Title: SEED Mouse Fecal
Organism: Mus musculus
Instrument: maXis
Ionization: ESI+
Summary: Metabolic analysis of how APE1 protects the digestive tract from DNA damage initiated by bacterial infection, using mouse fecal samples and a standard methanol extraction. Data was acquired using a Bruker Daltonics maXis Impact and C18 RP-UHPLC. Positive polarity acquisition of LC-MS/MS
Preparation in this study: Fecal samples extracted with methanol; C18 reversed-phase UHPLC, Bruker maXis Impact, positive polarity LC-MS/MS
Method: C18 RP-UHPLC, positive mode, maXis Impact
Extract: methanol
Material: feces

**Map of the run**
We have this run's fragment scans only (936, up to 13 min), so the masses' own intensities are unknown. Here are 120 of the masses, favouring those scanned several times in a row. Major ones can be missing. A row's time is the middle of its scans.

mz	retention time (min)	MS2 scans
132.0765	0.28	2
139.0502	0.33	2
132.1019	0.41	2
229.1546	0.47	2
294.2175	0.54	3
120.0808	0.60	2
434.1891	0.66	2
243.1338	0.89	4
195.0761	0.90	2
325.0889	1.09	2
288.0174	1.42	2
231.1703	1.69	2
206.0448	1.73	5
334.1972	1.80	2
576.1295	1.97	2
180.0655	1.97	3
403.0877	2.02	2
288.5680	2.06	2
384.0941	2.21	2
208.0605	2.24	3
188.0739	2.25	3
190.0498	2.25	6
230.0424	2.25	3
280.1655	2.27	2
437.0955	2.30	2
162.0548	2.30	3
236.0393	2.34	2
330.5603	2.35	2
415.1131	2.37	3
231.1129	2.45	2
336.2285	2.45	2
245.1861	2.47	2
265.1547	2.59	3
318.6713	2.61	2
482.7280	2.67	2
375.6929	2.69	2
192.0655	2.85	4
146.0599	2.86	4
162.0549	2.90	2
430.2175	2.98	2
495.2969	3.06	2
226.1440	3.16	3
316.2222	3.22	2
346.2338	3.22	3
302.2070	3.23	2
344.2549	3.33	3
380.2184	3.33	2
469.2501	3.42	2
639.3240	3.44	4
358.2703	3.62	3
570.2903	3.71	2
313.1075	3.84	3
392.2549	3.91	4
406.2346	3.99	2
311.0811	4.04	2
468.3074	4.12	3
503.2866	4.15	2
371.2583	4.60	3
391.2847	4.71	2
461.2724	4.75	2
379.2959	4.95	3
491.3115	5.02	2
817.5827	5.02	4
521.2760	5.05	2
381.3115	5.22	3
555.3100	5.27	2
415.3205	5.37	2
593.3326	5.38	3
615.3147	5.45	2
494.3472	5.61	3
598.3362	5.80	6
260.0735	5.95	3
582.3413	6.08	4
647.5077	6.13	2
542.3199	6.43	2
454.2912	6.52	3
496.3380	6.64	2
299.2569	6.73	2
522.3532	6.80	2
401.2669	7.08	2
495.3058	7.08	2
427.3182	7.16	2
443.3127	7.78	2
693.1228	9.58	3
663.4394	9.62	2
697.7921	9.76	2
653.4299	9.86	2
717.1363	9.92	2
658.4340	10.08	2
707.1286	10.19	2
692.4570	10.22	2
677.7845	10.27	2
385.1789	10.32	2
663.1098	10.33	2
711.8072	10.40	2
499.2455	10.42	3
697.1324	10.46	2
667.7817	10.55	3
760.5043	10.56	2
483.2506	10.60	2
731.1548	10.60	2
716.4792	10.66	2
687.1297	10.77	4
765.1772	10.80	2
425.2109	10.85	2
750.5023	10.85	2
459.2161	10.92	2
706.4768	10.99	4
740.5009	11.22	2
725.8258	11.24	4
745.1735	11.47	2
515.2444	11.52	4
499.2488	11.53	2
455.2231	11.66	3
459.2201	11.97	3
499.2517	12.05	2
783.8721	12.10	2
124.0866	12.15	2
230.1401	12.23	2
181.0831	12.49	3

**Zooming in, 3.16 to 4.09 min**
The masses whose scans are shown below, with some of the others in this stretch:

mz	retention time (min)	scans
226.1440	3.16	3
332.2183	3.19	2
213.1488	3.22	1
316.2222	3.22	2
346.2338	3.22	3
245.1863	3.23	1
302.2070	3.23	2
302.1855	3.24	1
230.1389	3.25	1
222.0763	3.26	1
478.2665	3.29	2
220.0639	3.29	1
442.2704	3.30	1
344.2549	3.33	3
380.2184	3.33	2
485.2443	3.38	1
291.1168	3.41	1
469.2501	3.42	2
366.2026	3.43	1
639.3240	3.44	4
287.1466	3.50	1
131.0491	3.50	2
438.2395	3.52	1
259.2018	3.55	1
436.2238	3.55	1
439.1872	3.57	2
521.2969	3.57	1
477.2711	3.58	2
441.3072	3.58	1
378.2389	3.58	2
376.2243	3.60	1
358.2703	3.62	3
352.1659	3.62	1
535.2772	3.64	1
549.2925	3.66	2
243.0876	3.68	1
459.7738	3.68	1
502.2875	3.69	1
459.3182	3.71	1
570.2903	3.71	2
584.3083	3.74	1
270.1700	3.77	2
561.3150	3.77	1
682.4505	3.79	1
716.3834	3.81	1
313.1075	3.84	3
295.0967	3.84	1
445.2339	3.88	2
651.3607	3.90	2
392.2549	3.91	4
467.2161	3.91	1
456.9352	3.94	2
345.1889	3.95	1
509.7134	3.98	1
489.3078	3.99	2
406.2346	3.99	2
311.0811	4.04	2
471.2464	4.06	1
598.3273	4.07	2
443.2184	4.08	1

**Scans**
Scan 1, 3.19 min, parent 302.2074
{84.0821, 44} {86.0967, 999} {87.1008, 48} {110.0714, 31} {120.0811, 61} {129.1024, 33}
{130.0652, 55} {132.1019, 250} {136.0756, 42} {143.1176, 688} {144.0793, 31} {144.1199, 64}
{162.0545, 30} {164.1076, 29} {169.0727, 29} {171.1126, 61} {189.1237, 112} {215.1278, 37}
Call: Ion formula probably C14H28N3O4+. (p = 0.88).
Peak formulas, by exact mass:
- m/z 86.0967 C5H12N+
- m/z 120.0811 C8H10N+
- m/z 130.0652 C9H8N+
- m/z 132.1019 C6H14NO2+ (C8H14N2O2 lost)
- m/z 136.0756 C8H10NO+
- m/z 143.1176 C7H15N2O+ (C7H13NO3 lost)
- m/z 171.1126 C8H15N2O2+ (C6H13NO2 lost)
- m/z 189.1237 C8H17N2O3+ (C6H11NO lost)

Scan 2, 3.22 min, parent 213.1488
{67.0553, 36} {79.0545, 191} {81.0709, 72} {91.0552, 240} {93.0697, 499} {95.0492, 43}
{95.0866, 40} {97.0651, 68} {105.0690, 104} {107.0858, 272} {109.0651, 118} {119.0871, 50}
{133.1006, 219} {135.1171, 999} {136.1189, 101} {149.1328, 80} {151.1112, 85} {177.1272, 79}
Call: Ion formula C12H21O3+; adduct and structure open. A better scan would help confirm this. (p = 0.98).
Peak formulas, by exact mass:
- m/z 79.0545 C6H7+ (C6H14O3 lost)
- m/z 81.0709 C6H9+ (C6H12O3 lost)
- m/z 91.0552 C7H7+
- m/z 93.0697 C7H9+ (C5H12O3 lost)
- m/z 95.0492 C6H7O+ (C6H14O2 lost)
- m/z 95.0866 C7H11+ (C5H10O3 lost)
- m/z 97.0651 C6H9O+ (C6H12O2 lost)
- m/z 105.0690 C8H9+
- m/z 107.0858 C8H11+ (C4H10O3 lost)
- m/z 109.0651 C7H9O+ (C5H12O2 lost)
- m/z 133.1006 C10H13+
- m/z 135.1171 C10H15+ (C2H6O3 lost)
- m/z 149.1328 C11H17+ (CH2O2 + H2O lost)
- m/z 151.1112 C10H15O+ (C2H6O2 lost)
- m/z 177.1272 C12H17O+ (2 H2O lost)

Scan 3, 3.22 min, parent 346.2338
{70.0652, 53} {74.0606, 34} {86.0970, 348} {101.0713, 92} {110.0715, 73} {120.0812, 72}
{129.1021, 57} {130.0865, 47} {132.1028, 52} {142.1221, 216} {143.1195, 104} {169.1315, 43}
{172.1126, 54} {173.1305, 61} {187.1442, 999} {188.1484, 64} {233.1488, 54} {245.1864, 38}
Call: Likely formula C16H31N3O5 ([M+H]+, ion C16H32N3O5+). (p = 0.96). Likely class: Polypeptides.
Peak formulas, by exact mass:
- m/z 70.0652 C4H8N+
- m/z 86.0970 C5H12N+
- m/z 101.0713 C4H9N2O+
- m/z 110.0715 C5H8N3+
- m/z 120.0812 C8H10N+
- m/z 129.1021 C6H13N2O+
- m/z 130.0865 C6H12NO2+
- m/z 132.1028 C6H14NO2+
- m/z 142.1221 C8H16NO+
- m/z 172.1126 C12H14N+
- m/z 187.1442 C9H19N2O2+ (C7H13NO3 lost)
- m/z 233.1488 C10H21N2O4+ (C6H11NO lost)
Ranked candidates for C16H31N3O5 [M+H]+:
- Thr-Ile-Leu, CCC(C)C(NC(=O)C(N)C(C)O)C(=O)NC(CC(C)C)C(=O)O 0.10
- Thr-Ile-Ile, CCC(C)C(NC(=O)C(NC(=O)C(N)C(C)O)C(C)CC)C(=O)O 0.08
- Thr-Leu-Ile, CCC(C)C(NC(=O)C(CC(C)C)NC(=O)C(N)C(C)O)C(=O)O 0.05
- Thr-Leu-Leu, CC(C)CC(NC(=O)C(CC(C)C)NC(=O)C(N)C(C)O)C(=O)O 0.04
- something else 0.73

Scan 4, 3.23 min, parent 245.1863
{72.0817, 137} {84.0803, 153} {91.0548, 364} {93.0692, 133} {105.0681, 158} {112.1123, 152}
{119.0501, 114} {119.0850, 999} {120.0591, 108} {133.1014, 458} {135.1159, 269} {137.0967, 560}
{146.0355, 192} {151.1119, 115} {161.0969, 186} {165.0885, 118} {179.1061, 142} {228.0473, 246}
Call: Likely formula C12H24N2O3 ([M+H]+, ion C12H25N2O3+). A better scan would help confirm this. (p = 0.78).
Peak formulas, by exact mass:
- m/z 72.0817 C4H10N+ (C8H15NO3 lost)
- m/z 84.0803 C5H10N+ (C7H15NO3 lost)
- m/z 91.0548 C7H7+
- m/z 93.0692 C7H9+
- m/z 112.1123 C7H14N+ (C5H11NO3 lost)
- m/z 119.0501 C8H7O+
- m/z 119.0850 C9H11+
- m/z 133.1014 C10H13+
- m/z 135.1159 C10H15+
- m/z 137.0967 C9H13O+
- m/z 151.1119 C10H15O+

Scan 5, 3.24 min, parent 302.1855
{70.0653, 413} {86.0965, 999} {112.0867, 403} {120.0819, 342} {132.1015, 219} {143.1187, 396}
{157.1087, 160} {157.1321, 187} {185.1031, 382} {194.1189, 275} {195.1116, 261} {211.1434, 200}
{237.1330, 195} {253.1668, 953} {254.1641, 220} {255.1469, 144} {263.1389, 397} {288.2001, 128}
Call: By mass alone: 143.1187 C7H15N2O+, 86.0965 C5H12N+, 70.0653 C4H8N+. Commonly read as 86.0965 (leucine or isoleucine immonium), 70.0653 (proline immonium), though other structures fit.

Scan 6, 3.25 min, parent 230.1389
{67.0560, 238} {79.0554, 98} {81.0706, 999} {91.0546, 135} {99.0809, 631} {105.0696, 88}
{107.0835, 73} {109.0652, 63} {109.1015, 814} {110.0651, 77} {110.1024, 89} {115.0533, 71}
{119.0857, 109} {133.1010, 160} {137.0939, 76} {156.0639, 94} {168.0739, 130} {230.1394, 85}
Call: Ion formula C11H20NO4+; adduct and structure open. (p = 0.97).
Peak formulas, by exact mass:
- m/z 81.0706 C6H9+ (C5H11NO4 lost)
- m/z 91.0546 C7H7+
- m/z 99.0809 C6H11O+ (C5H9NO3 lost)
- m/z 105.0696 C8H9+
- m/z 109.0652 C7H9O+ (C4H11NO3 lost)
- m/z 109.1015 C8H13+ (C3H7NO4 lost)
- m/z 115.0533 C9H7+
- m/z 119.0857 C9H11+
- m/z 133.1010 C10H13+
- m/z 230.1394 C11H20NO4+ precursor

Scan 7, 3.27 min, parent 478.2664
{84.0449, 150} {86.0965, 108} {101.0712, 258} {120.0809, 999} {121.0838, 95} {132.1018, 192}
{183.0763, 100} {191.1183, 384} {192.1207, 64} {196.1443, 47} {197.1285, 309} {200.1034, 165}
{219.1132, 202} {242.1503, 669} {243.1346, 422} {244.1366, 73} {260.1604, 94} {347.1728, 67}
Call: Likely formula C23H35N5O6 ([M+H]+, ion C23H36N5O6+). (p = 0.91).
Peak formulas, by exact mass:
- m/z 84.0449 C4H6NO+
- m/z 86.0965 C5H12N+
- m/z 101.0712 C4H9N2O+
- m/z 120.0809 C8H10N+
- m/z 132.1018 C6H14NO2+
- m/z 183.0763 C8H11N2O3+
- m/z 191.1183 C11H15N2O+
- m/z 196.1443 C10H18N3O+
- m/z 197.1285 C10H17N2O2+
- m/z 200.1034 C8H14N3O3+
- m/z 219.1132 C12H15N2O2+
- m/z 242.1503 C11H20N3O3+
- m/z 243.1346 C11H19N2O4+
- m/z 260.1604 C11H22N3O4+
Ranked candidates for C23H35N5O6 [M+H]+:
- CC(C)CC(NC(=O)C(CCC(N)=O)NC(=O)C(C)NC(=O)C(N)Cc1ccccc1)C(=O)O (in silico) 0.13
- something else 0.87

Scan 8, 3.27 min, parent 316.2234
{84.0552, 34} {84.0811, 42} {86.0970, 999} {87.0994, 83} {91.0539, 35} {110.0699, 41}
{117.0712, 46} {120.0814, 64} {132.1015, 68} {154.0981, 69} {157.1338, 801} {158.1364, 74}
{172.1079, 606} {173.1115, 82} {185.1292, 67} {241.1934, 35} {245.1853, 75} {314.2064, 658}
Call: Likely formula C15H29N3O4 ([M+H]+, ion C15H30N3O4+). A better scan would help confirm this. (p = 0.92).
Peak formulas, by exact mass:
- m/z 84.0811 C5H10N+
- m/z 86.0970 C5H12N+
- m/z 110.0699 C5H8N3+
- m/z 120.0814 C8H10N+
- m/z 132.1015 C6H14NO2+ (C9H16N2O2 lost)
- m/z 154.0981 C7H12N3O+ (C8H18O3 lost)
- m/z 157.1338 C8H17N2O+ (C7H13NO3 lost)
- m/z 172.1079 C7H14N3O2+ (C8H16O2 lost)
- m/z 185.1292 C9H17N2O2+ (C6H13NO2 lost)
- m/z 245.1853 C12H25N2O3+ (C3H5NO lost)

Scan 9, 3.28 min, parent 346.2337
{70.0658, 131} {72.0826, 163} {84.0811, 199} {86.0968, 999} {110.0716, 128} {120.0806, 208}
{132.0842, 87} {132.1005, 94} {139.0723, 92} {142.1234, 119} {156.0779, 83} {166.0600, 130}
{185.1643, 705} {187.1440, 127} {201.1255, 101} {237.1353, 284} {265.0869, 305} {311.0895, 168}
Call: Ion formula probably C16H32N3O5+. (p = 0.80).
Peak formulas, by exact mass:
- m/z 70.0658 C4H8N+
- m/z 84.0811 C5H10N+
- m/z 86.0968 C5H12N+
- m/z 110.0716 C5H8N3+
- m/z 120.0806 C8H10N+
- m/z 139.0723 C3H11N2O4+
- m/z 142.1234 C8H16NO+
- m/z 166.0600 C7H8N3O2+
- m/z 185.1643 C10H21N2O+ (C6H11NO4 lost)
- m/z 187.1440 C9H19N2O2+ (C7H13NO3 lost)
- m/z 237.1353 C13H19NO3+•
Ranked candidates for C16H31N3O5 [M+H]+:
- Ile-Thr-Ile, CCC(C)C(N)C(=O)NC(C(=O)NC(C(=O)O)C(C)CC)C(C)O 0.05
- Ile-Ile-Thr, CCC(C)C(N)C(=O)NC(C(=O)NC(C(=O)O)C(C)O)C(C)CC 0.05
- Leu-Thr-Ile, CCC(C)C(NC(=O)C(NC(=O)C(N)CC(C)C)C(C)O)C(=O)O 0.04
- something else 0.86

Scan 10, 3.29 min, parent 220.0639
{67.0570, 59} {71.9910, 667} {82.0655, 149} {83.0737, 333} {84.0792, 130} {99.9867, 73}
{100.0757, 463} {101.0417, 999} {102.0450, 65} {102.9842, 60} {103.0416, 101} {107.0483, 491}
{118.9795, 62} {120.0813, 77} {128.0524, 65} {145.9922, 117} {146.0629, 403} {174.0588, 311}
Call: Likely formula C8H13NO4S ([M+H]+, ion C8H14NO4S+). (p = 0.80).
Peak formulas, by exact mass:
- m/z 71.9910 C2H2NS+ (C6H12O4 lost)
- m/z 82.0655 C5H8N+ (C3H6O4S lost)
- m/z 100.0757 C5H10NO+ (C3H4O3S lost)
- m/z 101.0417 C5H9S+ (C3H5NO4 lost)
- m/z 102.9842 C3H3O2S+ (C5H11NO2 lost)
- m/z 103.0416 C7H5N+•
- m/z 107.0483 C7H7O+
- m/z 118.9795 C3H3O3S+ (C5H11NO lost)
- m/z 120.0813 C8H10N+
- m/z 128.0524 C6H10NS+ (C2H4O4 lost)
- m/z 146.0629 C6H12NOS+ (C2H2O3 lost)
- m/z 174.0588 C7H12NO2S+ (CH2O2 lost)

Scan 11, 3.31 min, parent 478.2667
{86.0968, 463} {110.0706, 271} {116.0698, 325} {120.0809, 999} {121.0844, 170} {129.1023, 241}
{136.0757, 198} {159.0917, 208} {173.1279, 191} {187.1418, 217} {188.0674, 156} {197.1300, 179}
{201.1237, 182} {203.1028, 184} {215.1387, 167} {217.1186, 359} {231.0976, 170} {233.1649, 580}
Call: Likely formula C23H35N5O6 ([M+H]+, ion C23H36N5O6+). A better scan would help confirm this. (p = 0.85).
Peak formulas, by exact mass:
- m/z 86.0968 C5H12N+
- m/z 110.0706 C5H8N3+
- m/z 116.0698 C5H10NO2+
- m/z 120.0809 C8H10N+
- m/z 129.1023 C6H13N2O+
- m/z 136.0757 C8H10NO+
- m/z 159.0917 C10H11N2+
- m/z 173.1279 C8H17N2O2+
- m/z 188.0674 C6H10N3O4+
- m/z 201.1237 C9H17N2O3+
- m/z 203.1028 C8H15N2O4+
- m/z 215.1387 C10H19N2O3+
- m/z 217.1186 C9H17N2O4+
- m/z 231.0976 C9H15N2O5+
- m/z 233.1649 C14H21N2O+
Ranked candidates for C23H35N5O6 [M+H]+:
- CC(C)CC(NC(=O)C(CCC(N)=O)NC(=O)C(C)NC(=O)C(N)Cc1ccccc1)C(=O)O (in silico) 0.11
- something else 0.89

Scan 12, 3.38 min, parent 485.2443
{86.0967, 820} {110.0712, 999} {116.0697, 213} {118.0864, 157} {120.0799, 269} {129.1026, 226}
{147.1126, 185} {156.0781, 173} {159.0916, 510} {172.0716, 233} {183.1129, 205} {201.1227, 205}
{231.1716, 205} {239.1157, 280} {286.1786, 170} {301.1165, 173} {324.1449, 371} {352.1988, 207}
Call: By mass alone: 129.1026 C6H13N2O+, 118.0864 C5H12NO2+, 116.0697 C5H10NO2+, 86.0967 C5H12N+. Commonly read as 86.0967 (leucine or isoleucine immonium), though other structures fit. Tentative formulas, best first: C18H37N4O11+ 0.12.

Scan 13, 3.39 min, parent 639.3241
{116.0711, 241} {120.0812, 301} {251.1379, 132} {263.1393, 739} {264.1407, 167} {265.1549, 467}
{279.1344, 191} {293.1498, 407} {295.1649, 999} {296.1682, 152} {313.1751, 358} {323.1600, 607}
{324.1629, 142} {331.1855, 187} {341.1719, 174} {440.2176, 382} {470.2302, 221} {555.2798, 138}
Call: Ion formula probably C30H47N4O11+. (p = 0.64).
Peak formulas, by exact mass:
- m/z 116.0711 C5H10NO2+
- m/z 120.0812 C8H10N+
- m/z 251.1379 C13H19N2O3+
- m/z 263.1393 C14H19N2O3+
- m/z 265.1549 C14H21N2O3+
- m/z 279.1344 C14H19N2O4+
- m/z 293.1498 C15H21N2O4+
- m/z 295.1649 C15H23N2O4+
- m/z 313.1751 C15H25N2O5+
- m/z 323.1600 C16H23N2O5+
- m/z 331.1855 C15H27N2O6+
Ranked candidates for C30H46N4O11 [M+H]+:
- CC(C)CC(NC(=O)C(NCC(=O)C(O)C(O)C(O)CO)C(C)O)C(=O)NC(Cc1ccccc1)C(=O)N1CCCC1C(=O)O (in silico) 0.14
- something else 0.86

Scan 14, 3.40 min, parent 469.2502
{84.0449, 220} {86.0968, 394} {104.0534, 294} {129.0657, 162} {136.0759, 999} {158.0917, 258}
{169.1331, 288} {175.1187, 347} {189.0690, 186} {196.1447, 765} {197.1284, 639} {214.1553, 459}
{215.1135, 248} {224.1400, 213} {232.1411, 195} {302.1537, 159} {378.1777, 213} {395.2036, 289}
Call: By mass alone: 86.0968 C5H12N+, 84.0449 C4H6NO+. Commonly read as 86.0968 (leucine or isoleucine immonium), 84.0449 (glutamate or glutamine fragment), though other structures fit.

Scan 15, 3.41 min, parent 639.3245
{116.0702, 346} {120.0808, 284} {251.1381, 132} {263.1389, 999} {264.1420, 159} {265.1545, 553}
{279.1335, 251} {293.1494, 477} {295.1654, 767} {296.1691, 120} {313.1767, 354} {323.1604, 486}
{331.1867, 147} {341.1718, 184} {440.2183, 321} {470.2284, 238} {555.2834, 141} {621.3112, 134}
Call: Ion formula probably C30H47N4O11+. (p = 0.64).
Peak formulas, by exact mass:
- m/z 116.0702 C5H10NO2+
- m/z 120.0808 C8H10N+
- m/z 251.1381 C13H19N2O3+
- m/z 263.1389 C14H19N2O3+
- m/z 265.1545 C14H21N2O3+
- m/z 279.1335 C14H19N2O4+
- m/z 293.1494 C15H21N2O4+
- m/z 295.1654 C15H23N2O4+
- m/z 313.1767 C15H25N2O5+
- m/z 323.1604 C16H23N2O5+
- m/z 331.1867 C15H27N2O6+
- m/z 440.2183 C26H32O6+•
- m/z 621.3112 C30H45N4O10+ (H2O lost)
Ranked candidates for C30H46N4O11 [M+H]+:
- CC(C)CC(NC(=O)C(NCC(=O)C(O)C(O)C(O)CO)C(C)O)C(=O)NC(Cc1ccccc1)C(=O)N1CCCC1C(=O)O (in silico) 0.14
- something else 0.86

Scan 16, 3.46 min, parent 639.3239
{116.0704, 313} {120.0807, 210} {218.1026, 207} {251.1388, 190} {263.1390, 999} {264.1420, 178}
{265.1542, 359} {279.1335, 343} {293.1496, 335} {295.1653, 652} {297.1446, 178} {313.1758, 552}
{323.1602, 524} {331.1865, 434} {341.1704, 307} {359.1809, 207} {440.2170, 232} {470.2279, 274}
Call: Ion formula probably C30H47N4O11+. (p = 0.64).
Peak formulas, by exact mass:
- m/z 116.0704 C5H10NO2+
- m/z 120.0807 C8H10N+
- m/z 218.1026 C9H16NO5+
- m/z 251.1388 C13H19N2O3+
- m/z 263.1390 C14H19N2O3+
- m/z 265.1542 C14H21N2O3+
- m/z 279.1335 C14H19N2O4+
- m/z 293.1496 C15H21N2O4+
- m/z 295.1653 C15H23N2O4+
- m/z 297.1446 C14H21N2O5+
- m/z 313.1758 C15H25N2O5+
- m/z 323.1602 C16H23N2O5+
- m/z 331.1865 C15H27N2O6+
- m/z 341.1704 C16H25N2O6+
- m/z 359.1809 C16H27N2O7+
Ranked candidates for C30H46N4O11 [M+H]+:
- CC(C)CC(NC(=O)C(NCC(=O)C(O)C(O)C(O)CO)C(C)O)C(=O)NC(Cc1ccccc1)C(=O)N1CCCC1C(=O)O (in silico) 0.14
- something else 0.86

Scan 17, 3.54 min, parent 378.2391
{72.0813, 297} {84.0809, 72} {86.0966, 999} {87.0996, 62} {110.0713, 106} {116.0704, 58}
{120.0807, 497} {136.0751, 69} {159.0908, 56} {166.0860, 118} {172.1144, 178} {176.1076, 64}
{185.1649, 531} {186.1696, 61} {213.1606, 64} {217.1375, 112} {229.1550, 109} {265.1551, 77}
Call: Likely formula C20H31N3O4 ([M+H]+, ion C20H32N3O4+). (p = 0.95). Likely class: Polypeptides.
Peak formulas, by exact mass:
- m/z 72.0813 C4H10N+
- m/z 84.0809 C5H10N+
- m/z 86.0966 C5H12N+
- m/z 110.0713 C5H8N3+
- m/z 116.0704 C5H10NO2+
- m/z 120.0807 C8H10N+
- m/z 136.0751 C8H10NO+
- m/z 159.0908 C10H11N2+
- m/z 166.0860 C9H12NO2+
- m/z 176.1076 C11H14NO+
- m/z 185.1649 C10H21N2O+ (C10H11NO3 lost)
- m/z 213.1606 C11H21N2O2+ (C9H11NO2 lost)
- m/z 229.1550 C11H21N2O3+ (C9H11NO lost)
- m/z 265.1551 C14H21N2O3+ (C6H11NO lost)
Ranked candidates for C20H31N3O4 [M+H]+:
- Val-Leu-Phe, CC(C)CC(NC(=O)C(N)C(C)C)C(=O)NC(Cc1ccccc1)C(=O)O 0.19
- Val-Ile-Phe, CCC(C)C(NC(=O)C(N)C(C)C)C(=O)NC(Cc1ccccc1)C(=O)O 0.08
- something else 0.73

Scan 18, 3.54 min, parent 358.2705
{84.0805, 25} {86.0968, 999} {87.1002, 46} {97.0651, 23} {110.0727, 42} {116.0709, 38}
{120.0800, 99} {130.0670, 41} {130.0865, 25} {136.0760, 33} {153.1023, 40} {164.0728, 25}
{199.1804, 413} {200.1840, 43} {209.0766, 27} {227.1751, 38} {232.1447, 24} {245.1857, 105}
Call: Likely formula C18H35N3O4 ([M+H]+, ion C18H36N3O4+). (p = 0.94).
Peak formulas, by exact mass:
- m/z 86.0968 C5H12N+
- m/z 120.0800 C8H10N+
- m/z 153.1023 C8H13N2O+
- m/z 199.1804 C11H23N2O+ (C7H13NO3 lost)
- m/z 245.1857 C12H25N2O3+ (C6H11NO lost)
Ranked candidates for C18H35N3O4 [M+H]+:
- Leu-leu-leu, CC(C)CC(N)C(=O)NC(CC(C)C)C(=O)NC(CC(C)C)C(=O)O 0.15
- Ile-Ile-Ile, CCC(C)C(N)C(=O)NC(C(=O)NC(C(=O)O)C(C)CC)C(C)CC 0.04
- something else 0.81

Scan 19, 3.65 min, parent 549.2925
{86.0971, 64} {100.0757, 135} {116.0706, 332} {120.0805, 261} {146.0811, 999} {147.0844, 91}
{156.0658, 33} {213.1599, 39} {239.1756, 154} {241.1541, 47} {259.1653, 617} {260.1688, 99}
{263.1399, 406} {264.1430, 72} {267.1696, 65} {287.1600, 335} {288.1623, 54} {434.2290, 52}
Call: Ion formula probably C27H41N4O8+. (p = 0.63).
Peak formulas, by exact mass:
- m/z 86.0971 C5H12N+
- m/z 100.0757 C5H10NO+
- m/z 116.0706 C5H10NO2+
- m/z 120.0805 C8H10N+
- m/z 146.0811 C6H12NO3+
- m/z 239.1756 C13H23N2O2+
- m/z 241.1541 C12H21N2O3+
- m/z 259.1653 C12H23N2O4+
- m/z 263.1399 C14H19N2O3+
- m/z 267.1696 C14H23N2O3+
- m/z 287.1600 C13H23N2O5+
- m/z 434.2290 C22H32N3O6+ (C5H9NO2 lost)

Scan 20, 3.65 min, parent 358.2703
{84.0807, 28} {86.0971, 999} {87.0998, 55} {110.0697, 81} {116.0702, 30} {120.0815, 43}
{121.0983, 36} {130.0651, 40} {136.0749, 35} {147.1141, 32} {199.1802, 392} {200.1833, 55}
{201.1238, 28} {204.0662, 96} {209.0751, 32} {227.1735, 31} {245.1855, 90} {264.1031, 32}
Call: Likely formula C18H35N3O4 ([M+H]+, ion C18H36N3O4+). (p = 0.93).
Peak formulas, by exact mass:
- m/z 86.0971 C5H12N+
- m/z 120.0815 C8H10N+
- m/z 130.0651 C9H8N+
- m/z 199.1802 C11H23N2O+ (C7H13NO3 lost)
- m/z 245.1855 C12H25N2O3+ (C6H11NO lost)
Ranked candidates for C18H35N3O4 [M+H]+:
- Leu-leu-leu, CC(C)CC(N)C(=O)NC(CC(C)C)C(=O)NC(CC(C)C)C(=O)O 0.15
- Ile-Ile-Ile, CCC(C)C(N)C(=O)NC(C(=O)NC(C(=O)O)C(C)CC)C(C)CC 0.04
- something else 0.81

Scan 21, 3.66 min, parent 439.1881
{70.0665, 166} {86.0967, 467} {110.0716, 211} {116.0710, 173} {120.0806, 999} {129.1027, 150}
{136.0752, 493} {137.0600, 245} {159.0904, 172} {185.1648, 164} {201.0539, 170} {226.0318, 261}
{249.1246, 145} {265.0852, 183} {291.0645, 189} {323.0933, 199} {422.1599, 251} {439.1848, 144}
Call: Ion formula probably C24H27N2O6+. A better scan would help confirm this. (p = 0.55).
Peak formulas, by exact mass:
- m/z 86.0967 C5H12N+
- m/z 116.0710 C5H10NO2+
- m/z 120.0806 C8H10N+
- m/z 129.1027 C6H13N2O+
- m/z 136.0752 C8H10NO+
- m/z 137.0600 C8H9O2+
- m/z 159.0904 C10H11N2+
- m/z 201.0539 C12H9O3+
- m/z 249.1246 C13H17N2O3+ (C11H10O3 lost)
- m/z 265.0852 C17H13O3+ (C7H14N2O3 lost)
- m/z 291.0645 C18H11O4+ (C6H16N2O2 lost)
- m/z 422.1599 C24H24NO6+ (NH3 lost)
- m/z 439.1848 C24H27N2O6+ precursor

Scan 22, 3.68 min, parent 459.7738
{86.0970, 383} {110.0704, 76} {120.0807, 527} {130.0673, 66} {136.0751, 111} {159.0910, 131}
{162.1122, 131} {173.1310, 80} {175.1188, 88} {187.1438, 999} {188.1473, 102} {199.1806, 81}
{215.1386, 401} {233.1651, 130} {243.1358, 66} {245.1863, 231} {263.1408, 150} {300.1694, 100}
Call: By mass alone: 159.0910 C10H11N2+, 120.0807 C8H10N+, 86.0970 C5H12N+. Commonly read as 120.0807 (phenylalanine immonium), 86.0970 (leucine or isoleucine immonium), though other structures fit.

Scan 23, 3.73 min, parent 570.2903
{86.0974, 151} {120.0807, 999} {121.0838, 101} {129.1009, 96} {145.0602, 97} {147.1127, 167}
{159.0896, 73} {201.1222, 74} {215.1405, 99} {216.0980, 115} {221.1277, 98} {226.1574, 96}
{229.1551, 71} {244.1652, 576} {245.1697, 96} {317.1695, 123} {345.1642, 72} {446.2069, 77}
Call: By mass alone: 145.0602 C5H9N2O3+, 120.0807 C8H10N+, 86.0974 C5H12N+. Commonly read as 120.0807 (phenylalanine immonium), 86.0974 (leucine or isoleucine immonium), though other structures fit.

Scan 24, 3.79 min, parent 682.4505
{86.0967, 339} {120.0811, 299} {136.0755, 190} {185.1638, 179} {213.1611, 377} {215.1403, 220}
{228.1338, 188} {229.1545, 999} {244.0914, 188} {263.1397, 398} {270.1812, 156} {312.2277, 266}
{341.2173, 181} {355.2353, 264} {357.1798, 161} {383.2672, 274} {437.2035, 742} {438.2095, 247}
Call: Likely formula C33H59N7O8 ([M+H]+, ion C33H60N7O8+). A better scan would help confirm this. (p = 0.86).
Peak formulas, by exact mass:
- m/z 86.0967 C5H12N+
- m/z 120.0811 C8H10N+
- m/z 136.0755 C8H10NO+
- m/z 185.1638 C10H21N2O+
- m/z 213.1611 C11H21N2O2+
- m/z 215.1403 C10H19N2O3+
- m/z 228.1338 C10H18N3O3+
- m/z 229.1545 C11H21N2O3+
- m/z 244.0914 C9H14N3O5+
- m/z 263.1397 C14H19N2O3+
- m/z 270.1812 C13H24N3O3+
- m/z 312.2277 C16H30N3O3+
- m/z 437.2035 C20H29N4O7+

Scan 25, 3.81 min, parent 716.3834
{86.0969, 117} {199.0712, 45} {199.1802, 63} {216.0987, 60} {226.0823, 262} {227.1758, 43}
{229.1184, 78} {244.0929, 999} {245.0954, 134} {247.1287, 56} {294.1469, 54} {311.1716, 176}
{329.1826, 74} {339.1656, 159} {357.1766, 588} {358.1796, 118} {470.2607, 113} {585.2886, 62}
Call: Tentatively CCC(C)C(NC(=O)C(CC(C)C)NC(=O)C(CCC(N)=O)NC(=O)C(N)CC(=O)O)C(=O)NC(CC(=O)O)C(=O)NC(CC(C)C)C(=O)O or a related isomer (C31H53N7O12, [M+H]+). (p = 0.51). Likely class: Carboxylic acids and derivatives.
Peak formulas, by exact mass:
- m/z 86.0969 C5H12N+
- m/z 199.1802 C11H23N2O+
- m/z 227.1758 C12H23N2O2+

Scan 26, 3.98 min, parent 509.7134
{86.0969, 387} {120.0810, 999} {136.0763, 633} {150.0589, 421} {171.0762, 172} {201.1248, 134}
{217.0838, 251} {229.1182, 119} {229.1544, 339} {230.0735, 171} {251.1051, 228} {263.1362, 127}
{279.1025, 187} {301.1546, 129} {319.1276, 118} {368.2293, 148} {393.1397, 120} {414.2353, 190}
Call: By mass alone: 136.0763 C8H10NO+, 120.0810 C8H10N+, 86.0969 C5H12N+. Commonly read as 136.0763 (tyrosine immonium), 120.0810 (phenylalanine immonium), 86.0969 (leucine or isoleucine immonium), though other structures fit.

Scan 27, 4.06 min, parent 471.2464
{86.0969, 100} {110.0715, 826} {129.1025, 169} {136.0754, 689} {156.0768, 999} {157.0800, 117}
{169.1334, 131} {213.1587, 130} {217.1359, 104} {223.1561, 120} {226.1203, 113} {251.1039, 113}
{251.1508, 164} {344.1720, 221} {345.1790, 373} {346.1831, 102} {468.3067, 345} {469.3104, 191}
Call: By mass alone: 86.0969 C5H12N+.

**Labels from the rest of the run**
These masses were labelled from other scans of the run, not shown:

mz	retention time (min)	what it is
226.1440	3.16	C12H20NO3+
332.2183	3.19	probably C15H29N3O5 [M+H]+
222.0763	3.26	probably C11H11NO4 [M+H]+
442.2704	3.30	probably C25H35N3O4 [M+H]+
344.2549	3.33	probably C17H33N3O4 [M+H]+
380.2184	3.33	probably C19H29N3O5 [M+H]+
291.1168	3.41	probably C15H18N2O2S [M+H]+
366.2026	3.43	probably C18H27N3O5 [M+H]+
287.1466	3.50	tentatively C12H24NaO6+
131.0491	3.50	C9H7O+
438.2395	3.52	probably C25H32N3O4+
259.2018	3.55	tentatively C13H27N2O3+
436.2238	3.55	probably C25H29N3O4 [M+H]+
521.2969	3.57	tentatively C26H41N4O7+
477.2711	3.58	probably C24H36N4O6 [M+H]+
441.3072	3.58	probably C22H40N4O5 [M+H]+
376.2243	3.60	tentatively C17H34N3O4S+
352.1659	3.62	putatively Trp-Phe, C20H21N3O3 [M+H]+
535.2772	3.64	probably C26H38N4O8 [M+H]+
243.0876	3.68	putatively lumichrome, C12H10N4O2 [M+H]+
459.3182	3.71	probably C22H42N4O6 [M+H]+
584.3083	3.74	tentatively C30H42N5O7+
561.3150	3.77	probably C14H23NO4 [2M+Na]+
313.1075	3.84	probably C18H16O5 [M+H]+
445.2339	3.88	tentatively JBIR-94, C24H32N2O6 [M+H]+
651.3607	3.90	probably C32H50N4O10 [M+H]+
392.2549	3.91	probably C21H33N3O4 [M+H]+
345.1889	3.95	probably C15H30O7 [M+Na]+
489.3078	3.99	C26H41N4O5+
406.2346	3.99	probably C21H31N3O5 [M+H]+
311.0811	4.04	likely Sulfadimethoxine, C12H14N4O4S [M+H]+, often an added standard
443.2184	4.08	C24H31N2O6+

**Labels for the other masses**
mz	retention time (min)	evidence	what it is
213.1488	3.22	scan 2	probably C12H21O3+
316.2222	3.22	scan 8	probably C15H29N3O4 [M+H]+
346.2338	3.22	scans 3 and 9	probably C16H31N3O5 [M+H]+
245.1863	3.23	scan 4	probably C12H24N2O3 [M+H]+
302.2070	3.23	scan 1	tentatively C14H28N3O4+
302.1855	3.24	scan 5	not assigned
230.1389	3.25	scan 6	C11H20NO4+
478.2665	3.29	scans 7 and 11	probably C23H35N5O6 [M+H]+
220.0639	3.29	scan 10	probably C8H13NO4S [M+H]+
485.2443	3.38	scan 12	not assigned
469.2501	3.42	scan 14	not assigned
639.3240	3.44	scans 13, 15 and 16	tentatively C30H47N4O11+
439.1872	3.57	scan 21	tentatively C24H27N2O6+
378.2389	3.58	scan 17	probably C20H31N3O4 [M+H]+
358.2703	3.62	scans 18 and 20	probably C18H35N3O4 [M+H]+
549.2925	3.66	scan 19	tentatively C27H41N4O8+
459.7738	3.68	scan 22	not assigned
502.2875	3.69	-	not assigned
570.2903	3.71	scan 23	not assigned
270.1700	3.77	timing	probably [M+H]+ of the molecule that gives 561.3150 (C14H23NO4)
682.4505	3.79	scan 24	probably C33H59N7O8 [M+H]+
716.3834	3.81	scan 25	tentatively CCC(C)C(NC(=O)C(CC(C)C)NC(=O)C(CCC(N)=O)NC(=O)C(N)CC(=O)O)C(=O)NC(CC(=O)O)C(=O)NC(CC(C)C)C(=O)O or an isomer, C31H53N7O12 [M+H]+
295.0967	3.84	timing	probably [M+H-H2O]+ of the molecule that gives 313.1075 (C18H16O5)
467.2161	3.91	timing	probably [M+Na]+ of the molecule that gives 445.2339 (tentatively JBIR-94)
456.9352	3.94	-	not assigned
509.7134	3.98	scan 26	not assigned
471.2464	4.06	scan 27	not assigned
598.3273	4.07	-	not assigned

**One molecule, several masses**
- At 3.77 min, 2 masses probably come from one molecule, C14H23NO4: 561.3150 [2M+Na]+ and 270.1700 [M+H]+.
- At 3.84 min, 2 masses probably come from one molecule, C18H16O5: 313.1075 [M+H]+ and 295.0967 [M+H-H2O]+.
- At 3.88 min, 2 masses probably come from one molecule, tentatively JBIR-94 (C24H32N2O6): 445.2339 [M+H]+ and 467.2161 [M+Na]+.